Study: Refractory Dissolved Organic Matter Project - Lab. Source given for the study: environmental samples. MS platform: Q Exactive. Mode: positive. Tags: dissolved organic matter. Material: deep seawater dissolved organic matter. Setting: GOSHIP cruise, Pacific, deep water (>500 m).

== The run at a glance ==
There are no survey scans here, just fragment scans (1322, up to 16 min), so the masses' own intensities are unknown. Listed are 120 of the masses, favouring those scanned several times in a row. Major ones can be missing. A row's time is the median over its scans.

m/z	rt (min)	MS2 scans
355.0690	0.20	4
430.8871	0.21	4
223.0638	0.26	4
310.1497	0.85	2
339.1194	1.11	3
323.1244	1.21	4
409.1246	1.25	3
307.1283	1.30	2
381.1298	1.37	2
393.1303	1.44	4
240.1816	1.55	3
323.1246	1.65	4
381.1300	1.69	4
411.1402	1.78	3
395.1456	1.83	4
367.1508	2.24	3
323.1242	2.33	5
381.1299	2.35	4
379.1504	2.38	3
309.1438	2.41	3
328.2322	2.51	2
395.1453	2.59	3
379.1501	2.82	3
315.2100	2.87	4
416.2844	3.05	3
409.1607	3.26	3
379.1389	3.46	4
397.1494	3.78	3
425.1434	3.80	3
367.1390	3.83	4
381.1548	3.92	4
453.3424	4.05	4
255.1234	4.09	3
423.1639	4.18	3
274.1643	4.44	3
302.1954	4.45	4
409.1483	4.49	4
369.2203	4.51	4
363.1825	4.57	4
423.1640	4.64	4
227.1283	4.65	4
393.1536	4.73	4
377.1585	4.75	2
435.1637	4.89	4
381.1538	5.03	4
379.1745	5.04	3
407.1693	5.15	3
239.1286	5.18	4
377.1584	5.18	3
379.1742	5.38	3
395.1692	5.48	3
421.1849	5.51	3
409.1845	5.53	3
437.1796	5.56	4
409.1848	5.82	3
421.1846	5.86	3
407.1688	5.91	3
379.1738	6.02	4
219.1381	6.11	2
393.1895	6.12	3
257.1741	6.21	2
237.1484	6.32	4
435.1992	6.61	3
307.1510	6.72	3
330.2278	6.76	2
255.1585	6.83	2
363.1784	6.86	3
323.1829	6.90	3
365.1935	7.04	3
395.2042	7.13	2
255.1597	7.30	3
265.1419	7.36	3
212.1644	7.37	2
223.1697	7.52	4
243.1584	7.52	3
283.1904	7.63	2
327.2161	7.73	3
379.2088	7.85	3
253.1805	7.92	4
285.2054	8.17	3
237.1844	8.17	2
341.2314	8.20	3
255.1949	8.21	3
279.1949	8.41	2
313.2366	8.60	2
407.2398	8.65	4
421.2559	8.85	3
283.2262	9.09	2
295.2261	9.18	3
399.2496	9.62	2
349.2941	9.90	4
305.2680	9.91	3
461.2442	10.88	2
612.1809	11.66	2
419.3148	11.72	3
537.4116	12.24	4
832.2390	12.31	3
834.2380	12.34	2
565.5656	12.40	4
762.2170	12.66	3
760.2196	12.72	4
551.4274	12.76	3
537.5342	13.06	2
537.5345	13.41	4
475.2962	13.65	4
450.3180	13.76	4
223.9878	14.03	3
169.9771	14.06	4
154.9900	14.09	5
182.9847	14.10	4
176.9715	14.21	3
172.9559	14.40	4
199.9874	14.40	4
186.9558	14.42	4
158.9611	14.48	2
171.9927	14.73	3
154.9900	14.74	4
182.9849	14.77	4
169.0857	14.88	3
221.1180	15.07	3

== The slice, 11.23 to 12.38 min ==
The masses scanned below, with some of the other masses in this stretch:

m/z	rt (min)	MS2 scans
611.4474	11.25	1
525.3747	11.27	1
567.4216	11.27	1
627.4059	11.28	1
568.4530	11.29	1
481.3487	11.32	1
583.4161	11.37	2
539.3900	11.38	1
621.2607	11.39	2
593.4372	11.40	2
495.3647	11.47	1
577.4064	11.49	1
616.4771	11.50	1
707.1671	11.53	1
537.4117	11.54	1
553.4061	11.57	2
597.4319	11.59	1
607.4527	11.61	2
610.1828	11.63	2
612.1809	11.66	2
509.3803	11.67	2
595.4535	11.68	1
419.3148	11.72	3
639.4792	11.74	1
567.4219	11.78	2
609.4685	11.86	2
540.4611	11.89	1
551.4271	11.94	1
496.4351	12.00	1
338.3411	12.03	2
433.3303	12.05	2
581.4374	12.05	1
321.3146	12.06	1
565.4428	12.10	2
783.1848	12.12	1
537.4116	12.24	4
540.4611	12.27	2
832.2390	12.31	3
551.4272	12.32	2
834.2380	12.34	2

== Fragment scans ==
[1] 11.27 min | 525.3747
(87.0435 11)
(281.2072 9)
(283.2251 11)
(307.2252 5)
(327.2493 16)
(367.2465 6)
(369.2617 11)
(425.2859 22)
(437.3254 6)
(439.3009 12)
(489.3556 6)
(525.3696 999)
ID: Tentative formulas, best first: C28H54NaO7+ 0.56. The first would be C28H54O7 as [M+Na]+. Under C28H54NaO7+: peaks explained: 439.3009 C23H44NaO6+, 437.3254 C26H45O5+, 425.2859 C22H42NaO6+, 369.2617 C21H37O5+, 327.2493 C17H36NaO4+, 283.2251 C17H31O3+, 281.2072 C15H30NaO3+, 87.0435 C4H7O2+. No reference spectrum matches.

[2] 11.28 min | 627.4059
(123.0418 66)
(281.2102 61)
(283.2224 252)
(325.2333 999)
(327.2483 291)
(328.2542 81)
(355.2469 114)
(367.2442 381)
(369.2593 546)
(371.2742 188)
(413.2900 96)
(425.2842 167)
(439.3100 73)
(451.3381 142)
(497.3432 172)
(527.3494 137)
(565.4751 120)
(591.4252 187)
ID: No formula scored well. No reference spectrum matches.

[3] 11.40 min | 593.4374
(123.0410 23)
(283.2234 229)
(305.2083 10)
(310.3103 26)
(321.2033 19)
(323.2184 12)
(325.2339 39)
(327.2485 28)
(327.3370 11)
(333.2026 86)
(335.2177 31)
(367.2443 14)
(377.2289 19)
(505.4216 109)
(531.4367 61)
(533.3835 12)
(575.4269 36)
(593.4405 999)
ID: Mass differences fit H2O to 575.4269. Tentative formulas, best first: C33H62NaO7+ 0.54. The first would be C33H62O7 as [M+Na]+. Under C33H62NaO7+: fragment formulas: 575.4269 C33H60NaO6+, 531.4367 C32H60NaO4+, 377.2289 C20H34NaO5+, 367.2443 C19H36NaO5+, 335.2177 C18H32NaO4+, 333.2026 C18H30NaO4+, 327.2485 C17H36NaO4+, 325.2339 C17H34NaO4+, 323.2184 C17H32NaO4+, 321.2033 C17H30NaO4+, 305.2083 C17H30NaO3+, 283.2234 C15H32NaO3+, 123.0410 C5H8NaO2+. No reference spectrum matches.

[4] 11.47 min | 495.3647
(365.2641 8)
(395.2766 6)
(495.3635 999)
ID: Ion formula probably C29H51O6+. This scan alone may not settle the call.

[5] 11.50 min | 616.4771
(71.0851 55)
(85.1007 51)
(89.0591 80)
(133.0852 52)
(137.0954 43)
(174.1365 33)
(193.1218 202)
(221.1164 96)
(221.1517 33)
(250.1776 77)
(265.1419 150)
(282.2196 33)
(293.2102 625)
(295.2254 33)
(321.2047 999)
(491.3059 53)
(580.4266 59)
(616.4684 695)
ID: Tentative formulas, best first: C34H66NO8+ 0.77. Under C34H66NO8+: assigned product ions: 321.2047 C19H29O4+, 293.2102 C18H29O3+, 265.1419 C15H21O4+, 221.1164 C13H17O3+, 193.1218 C12H17O2+, 137.0954 C9H13O+, 85.1007 C6H13+, 71.0851 C5H11+. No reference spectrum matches.

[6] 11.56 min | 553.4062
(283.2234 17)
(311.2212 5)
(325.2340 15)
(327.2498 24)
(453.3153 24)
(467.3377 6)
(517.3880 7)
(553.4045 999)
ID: Tentative formulas, best first: C30H58NaO7+ 0.42. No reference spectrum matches.

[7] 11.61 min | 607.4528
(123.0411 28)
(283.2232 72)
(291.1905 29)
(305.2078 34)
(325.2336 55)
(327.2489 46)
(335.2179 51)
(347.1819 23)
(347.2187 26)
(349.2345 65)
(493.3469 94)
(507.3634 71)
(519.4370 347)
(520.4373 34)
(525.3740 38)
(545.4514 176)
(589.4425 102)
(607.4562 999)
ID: Mass differences fit H2O to 589.4425. Tentative formulas, best first: C34H64NaO7+ 0.65. The first would be C34H64O7 as [M+Na]+. Under C34H64NaO7+: fragments: 589.4425 C34H62NaO6+, 545.4514 C33H62NaO4+, 525.3740 C28H54NaO7+, 507.3634 C28H52NaO6+, 493.3469 C27H50NaO6+, 349.2345 C19H34NaO4+, 347.2187 C19H32NaO4+, 335.2179 C18H32NaO4+, 327.2489 C17H36NaO4+, 325.2336 C17H34NaO4+, 305.2078 C17H30NaO3+, 283.2232 C15H32NaO3+, 123.0411 C5H8NaO2+. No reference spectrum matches.

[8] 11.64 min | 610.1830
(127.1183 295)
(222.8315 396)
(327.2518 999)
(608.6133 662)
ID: Likely siloxane background ion. This scan alone may not settle the call. Confidence 0.93.

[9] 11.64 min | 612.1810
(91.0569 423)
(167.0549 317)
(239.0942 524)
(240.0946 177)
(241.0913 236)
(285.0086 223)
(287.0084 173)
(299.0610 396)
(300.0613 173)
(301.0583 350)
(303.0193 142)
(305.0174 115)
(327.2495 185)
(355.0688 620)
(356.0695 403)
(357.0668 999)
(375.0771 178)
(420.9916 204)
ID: No formula scored well. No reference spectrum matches.

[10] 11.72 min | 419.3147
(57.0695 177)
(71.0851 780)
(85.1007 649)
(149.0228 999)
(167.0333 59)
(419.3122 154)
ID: Best formula C26H42O4 as [M+H]+; not identified further.
Peaks: 57.0695 = C4H9+; 71.0851 = C5H11+; 85.1007 = C6H13+; 149.0228 = C8H5O3+; 167.0333 = C8H7O4+; 419.3122 = C26H43O4+ (precursor)

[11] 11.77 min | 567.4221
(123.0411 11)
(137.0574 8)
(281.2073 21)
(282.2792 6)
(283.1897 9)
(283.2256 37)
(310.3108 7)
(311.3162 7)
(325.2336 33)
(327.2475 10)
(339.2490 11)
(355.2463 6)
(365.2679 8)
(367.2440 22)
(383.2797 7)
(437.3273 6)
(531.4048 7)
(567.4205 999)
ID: Ion formula probably C31H60NaO7+. Confidence 0.69.
Peaks: 123.0411 = C5H8NaO2+; 137.0574 = C6H10NaO2+; 281.2073 = C15H30NaO3+; 283.1897 = C16H27O4+; 283.2256 = C17H31O3+; 325.2336 = C17H34NaO4+; 339.2490 = C18H36NaO4+; 355.2463 = C20H35O5+; 367.2440 = C19H36NaO5+; 567.4205 = C31H60NaO7+ (precursor)

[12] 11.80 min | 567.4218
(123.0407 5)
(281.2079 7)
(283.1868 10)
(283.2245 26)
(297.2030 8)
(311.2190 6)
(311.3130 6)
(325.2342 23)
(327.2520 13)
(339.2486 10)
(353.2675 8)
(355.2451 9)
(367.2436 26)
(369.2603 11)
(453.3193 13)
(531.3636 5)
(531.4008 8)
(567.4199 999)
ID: Ion formula probably C31H60NaO7+. Confidence 0.69.
Peaks: 123.0407 = C5H8NaO2+; 281.2079 = C15H30NaO3+; 283.1868 = C14H28NaO4+; 297.2030 = C15H30NaO4+; 311.2190 = C16H32NaO4+; 325.2342 = C17H34NaO4+; 327.2520 = C19H35O4+; 339.2486 = C18H36NaO4+; 353.2675 = C21H37O4+; 355.2451 = C18H36NaO5+; 367.2436 = C19H36NaO5+; 369.2603 = C19H38NaO5+; 567.4199 = C31H60NaO7+ (precursor)

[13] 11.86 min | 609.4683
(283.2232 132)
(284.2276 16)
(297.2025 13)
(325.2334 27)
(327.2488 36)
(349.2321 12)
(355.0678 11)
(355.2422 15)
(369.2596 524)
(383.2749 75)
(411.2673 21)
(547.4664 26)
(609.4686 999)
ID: Likely formula C34H66O7 ([M+Na]+, ion C34H66NaO7+). Confidence 0.84.
Peaks: 283.2232 = C15H32NaO3+; 325.2334 = C17H34NaO4+; 327.2488 = C17H36NaO4+; 369.2596 = C19H38NaO5+; 383.2749 = C20H40NaO5+; 547.4664 = C33H64NaO4+ (loss of CH2O3); 609.4686 = C34H66NaO7+ (precursor)

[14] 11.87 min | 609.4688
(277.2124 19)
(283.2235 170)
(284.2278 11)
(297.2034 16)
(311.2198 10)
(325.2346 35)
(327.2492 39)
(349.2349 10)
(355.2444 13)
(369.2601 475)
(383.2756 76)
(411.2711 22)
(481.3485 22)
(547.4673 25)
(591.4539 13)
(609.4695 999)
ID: Likely formula C34H66O7 ([M+Na]+, ion C34H66NaO7+). Confidence 0.84.
Peaks: 277.2124 = C16H30NaO2+; 283.2235 = C15H32NaO3+; 325.2346 = C17H34NaO4+; 327.2492 = C17H36NaO4+; 369.2601 = C19H38NaO5+; 383.2756 = C20H40NaO5+; 411.2711 = C21H40NaO6+; 481.3485 = C26H50NaO6+; 547.4673 = C33H64NaO4+ (loss of CH2O3); 609.4695 = C34H66NaO7+ (precursor)

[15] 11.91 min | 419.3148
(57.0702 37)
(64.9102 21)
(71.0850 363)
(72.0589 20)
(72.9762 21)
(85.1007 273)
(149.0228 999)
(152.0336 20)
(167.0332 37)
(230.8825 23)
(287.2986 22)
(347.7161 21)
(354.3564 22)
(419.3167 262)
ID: Tentative formulas, best first: C26H43O4+ 0.90. The first would be C26H42O4 as [M+H]+. Under C26H43O4+: assigned product ions: 149.0228 C8H5O3+, 85.1007 C6H13+, 71.0850 C5H11+. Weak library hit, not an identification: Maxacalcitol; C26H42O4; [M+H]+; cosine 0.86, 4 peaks.

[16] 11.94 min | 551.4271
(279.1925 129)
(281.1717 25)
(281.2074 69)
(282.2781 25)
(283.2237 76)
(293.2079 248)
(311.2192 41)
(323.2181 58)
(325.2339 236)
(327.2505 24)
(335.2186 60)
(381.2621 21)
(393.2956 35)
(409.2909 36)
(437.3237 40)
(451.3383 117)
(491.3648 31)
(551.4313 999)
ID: Tentative formulas, best first: C31H60NaO6+ 0.12. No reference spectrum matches.

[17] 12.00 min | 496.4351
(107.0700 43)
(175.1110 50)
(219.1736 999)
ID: Tentative formulas, best first: C30H58NO4+ 0.63. The first would be C30H57NO4 as [M+H]+. Under C30H58NO4+: fragment formulas: 219.1736 C15H23O+, 175.1110 C12H15O+, 107.0700 C4H11O3+. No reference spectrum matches.

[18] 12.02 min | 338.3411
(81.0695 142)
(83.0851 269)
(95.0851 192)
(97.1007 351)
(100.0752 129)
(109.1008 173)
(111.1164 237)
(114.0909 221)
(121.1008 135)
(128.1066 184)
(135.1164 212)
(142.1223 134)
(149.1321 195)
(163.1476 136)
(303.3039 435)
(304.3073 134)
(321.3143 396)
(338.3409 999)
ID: Likely formula C22H43NO ([M+H]+, ion C22H44NO+). Confidence 0.99. Class: Fatty Acyls.
Peaks: 81.0695 = C6H9+; 83.0851 = C6H11+; 95.0851 = C7H11+; 97.1007 = C7H13+; 100.0752 = C5H10NO+; 109.1008 = C8H13+; 111.1164 = C8H15+; 114.0909 = C6H12NO+; 121.1008 = C9H13+; 128.1066 = C7H14NO+; 135.1164 = C10H15+; 142.1223 = C8H16NO+; 149.1321 = C11H17+; 163.1476 = C12H19+; 303.3039 = C22H39+ (loss of H2O + NH3); 321.3143 = C22H41O+ (loss of NH3); 338.3409 = C22H44NO+ (precursor)

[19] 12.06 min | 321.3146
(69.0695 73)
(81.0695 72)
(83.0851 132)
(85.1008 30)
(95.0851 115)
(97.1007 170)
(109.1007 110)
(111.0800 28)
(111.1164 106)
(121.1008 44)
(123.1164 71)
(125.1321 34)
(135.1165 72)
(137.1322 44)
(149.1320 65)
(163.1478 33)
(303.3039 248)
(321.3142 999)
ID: Elutes with scan 18, and together they fit one molecule, C22H43NO, as [M+H]+ there and [M+H-NH3]+ here. That would make the ion C22H41O+.
Peaks: 69.0695 = C5H9+; 81.0695 = C6H9+; 83.0851 = C6H11+; 85.1008 = C6H13+; 95.0851 = C7H11+; 97.1007 = C7H13+; 109.1007 = C8H13+; 111.0800 = C7H11O+; 111.1164 = C8H15+; 121.1008 = C9H13+; 123.1164 = C9H15+; 125.1321 = C9H17+; 135.1165 = C10H15+; 137.1322 = C10H17+; 149.1320 = C11H17+; 163.1478 = C12H19+; 303.3039 = C22H39+ (loss of H2O); 321.3142 = C22H41O+ (precursor)

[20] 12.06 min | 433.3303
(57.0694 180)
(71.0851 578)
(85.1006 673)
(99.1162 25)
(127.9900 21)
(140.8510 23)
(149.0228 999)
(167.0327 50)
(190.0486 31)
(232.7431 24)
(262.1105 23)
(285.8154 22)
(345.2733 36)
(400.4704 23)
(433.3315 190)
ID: Likely formula C27H44O4 ([M+H]+, ion C27H45O4+). Confidence 0.91. Class: Benzene and substituted derivatives.
Structure candidates for C27H44O4 [M+H]+, most likely first: CC(C)CCCCCCCOC(=O)c1ccccc1C(=O)OCCCCCCC(C)C 0.14; 2-O-decyl 1-O-nonyl benzene-1,2-dicarboxylate, CCCCCCCCCCOC(=O)c1ccccc1C(=O)OCCCCCCCCC 0.09; none of these 0.77
Peaks: 57.0694 = C4H9+; 71.0851 = C5H11+; 85.1006 = C6H13+; 149.0228 = C8H5O3+; 167.0327 = C8H7O4+; 433.3315 = C27H45O4+ (precursor)

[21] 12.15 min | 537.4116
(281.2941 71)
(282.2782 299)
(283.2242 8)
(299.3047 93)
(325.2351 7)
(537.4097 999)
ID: No formula scored well. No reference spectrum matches.

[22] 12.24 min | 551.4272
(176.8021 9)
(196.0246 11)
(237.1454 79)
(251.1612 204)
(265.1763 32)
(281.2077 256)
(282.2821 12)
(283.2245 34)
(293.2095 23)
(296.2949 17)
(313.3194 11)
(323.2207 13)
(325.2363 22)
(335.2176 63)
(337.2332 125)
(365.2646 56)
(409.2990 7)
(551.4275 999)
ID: Tentative formulas, best first: C31H60NaO6+ 0.12. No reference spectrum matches.

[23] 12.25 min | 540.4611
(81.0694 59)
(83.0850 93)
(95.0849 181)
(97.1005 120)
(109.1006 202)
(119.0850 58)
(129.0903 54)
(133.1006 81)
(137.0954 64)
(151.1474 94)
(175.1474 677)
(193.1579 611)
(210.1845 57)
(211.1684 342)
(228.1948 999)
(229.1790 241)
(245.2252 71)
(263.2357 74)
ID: Ion formula probably C32H62NO5+. Confidence 0.76.
Peaks: 81.0694 = C6H9+; 83.0850 = C6H11+; 95.0849 = C7H11+; 97.1005 = C7H13+; 109.1006 = C8H13+; 119.0850 = C9H11+; 129.0903 = C7H13O2+; 133.1006 = C10H13+; 137.0954 = C9H13O+; 151.1474 = C11H19+; 175.1474 = C13H19+; 193.1579 = C13H21O+; 210.1845 = C13H24NO+; 211.1684 = C13H23O2+; 228.1948 = C13H26NO2+; 229.1790 = C13H25O3+; 245.2252 = C18H29+; 263.2357 = C18H31O+

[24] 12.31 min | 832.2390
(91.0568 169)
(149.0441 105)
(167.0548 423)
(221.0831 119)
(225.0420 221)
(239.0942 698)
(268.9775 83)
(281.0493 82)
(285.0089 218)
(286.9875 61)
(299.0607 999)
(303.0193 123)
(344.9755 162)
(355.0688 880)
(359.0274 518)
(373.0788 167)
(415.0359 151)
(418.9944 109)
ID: Likely siloxane background ion. Confidence 0.95.

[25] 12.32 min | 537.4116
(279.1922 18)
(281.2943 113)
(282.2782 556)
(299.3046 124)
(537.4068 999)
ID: No formula scored well. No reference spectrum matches.

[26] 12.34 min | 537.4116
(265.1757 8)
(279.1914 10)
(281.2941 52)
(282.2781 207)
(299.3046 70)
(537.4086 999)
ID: No formula scored well. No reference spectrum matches.

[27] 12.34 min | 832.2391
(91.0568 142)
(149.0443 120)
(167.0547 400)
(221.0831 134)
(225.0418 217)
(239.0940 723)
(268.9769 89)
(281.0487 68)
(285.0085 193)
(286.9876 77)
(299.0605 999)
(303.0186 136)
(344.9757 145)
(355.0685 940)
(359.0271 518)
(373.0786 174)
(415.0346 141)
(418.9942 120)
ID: Likely siloxane background ion. Confidence 0.95.

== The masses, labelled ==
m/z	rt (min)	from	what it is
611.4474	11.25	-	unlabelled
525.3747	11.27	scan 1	unlabelled
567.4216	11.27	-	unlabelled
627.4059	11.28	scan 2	unlabelled
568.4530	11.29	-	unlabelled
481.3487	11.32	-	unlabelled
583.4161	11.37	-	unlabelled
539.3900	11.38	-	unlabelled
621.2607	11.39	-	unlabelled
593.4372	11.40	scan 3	unlabelled
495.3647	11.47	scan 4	tentatively C29H51O6+
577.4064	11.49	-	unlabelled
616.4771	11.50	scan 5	unlabelled
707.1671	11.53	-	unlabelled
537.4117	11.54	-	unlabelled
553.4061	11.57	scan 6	unlabelled
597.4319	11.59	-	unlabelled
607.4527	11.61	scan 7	unlabelled
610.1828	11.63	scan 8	probably a siloxane background ion
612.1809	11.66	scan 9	unlabelled
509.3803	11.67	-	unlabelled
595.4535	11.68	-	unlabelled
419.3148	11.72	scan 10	probably C26H42O4 [M+H]+
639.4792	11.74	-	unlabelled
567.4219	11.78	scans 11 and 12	tentatively C31H60NaO7+
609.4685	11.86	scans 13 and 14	probably C34H66O7 [M+Na]+
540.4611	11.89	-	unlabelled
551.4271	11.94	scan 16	unlabelled
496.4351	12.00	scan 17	unlabelled
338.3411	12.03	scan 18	probably C22H43NO [M+H]+
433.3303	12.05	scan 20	probably C27H44O4 [M+H]+
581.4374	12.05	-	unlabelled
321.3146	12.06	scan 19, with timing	probably [M+H-NH3]+ of the molecule that gives 338.3411 (C22H43NO)
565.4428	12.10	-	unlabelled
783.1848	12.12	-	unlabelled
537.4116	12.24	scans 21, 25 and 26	unlabelled
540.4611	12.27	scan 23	tentatively C32H62NO5+
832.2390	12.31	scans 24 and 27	probably a siloxane background ion
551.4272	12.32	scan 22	unlabelled
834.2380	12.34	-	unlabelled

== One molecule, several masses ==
- At 12.03 min, 2 masses probably come from one molecule, C22H43NO: 338.3411 [M+H]+ and 321.3146 [M+H-NH3]+.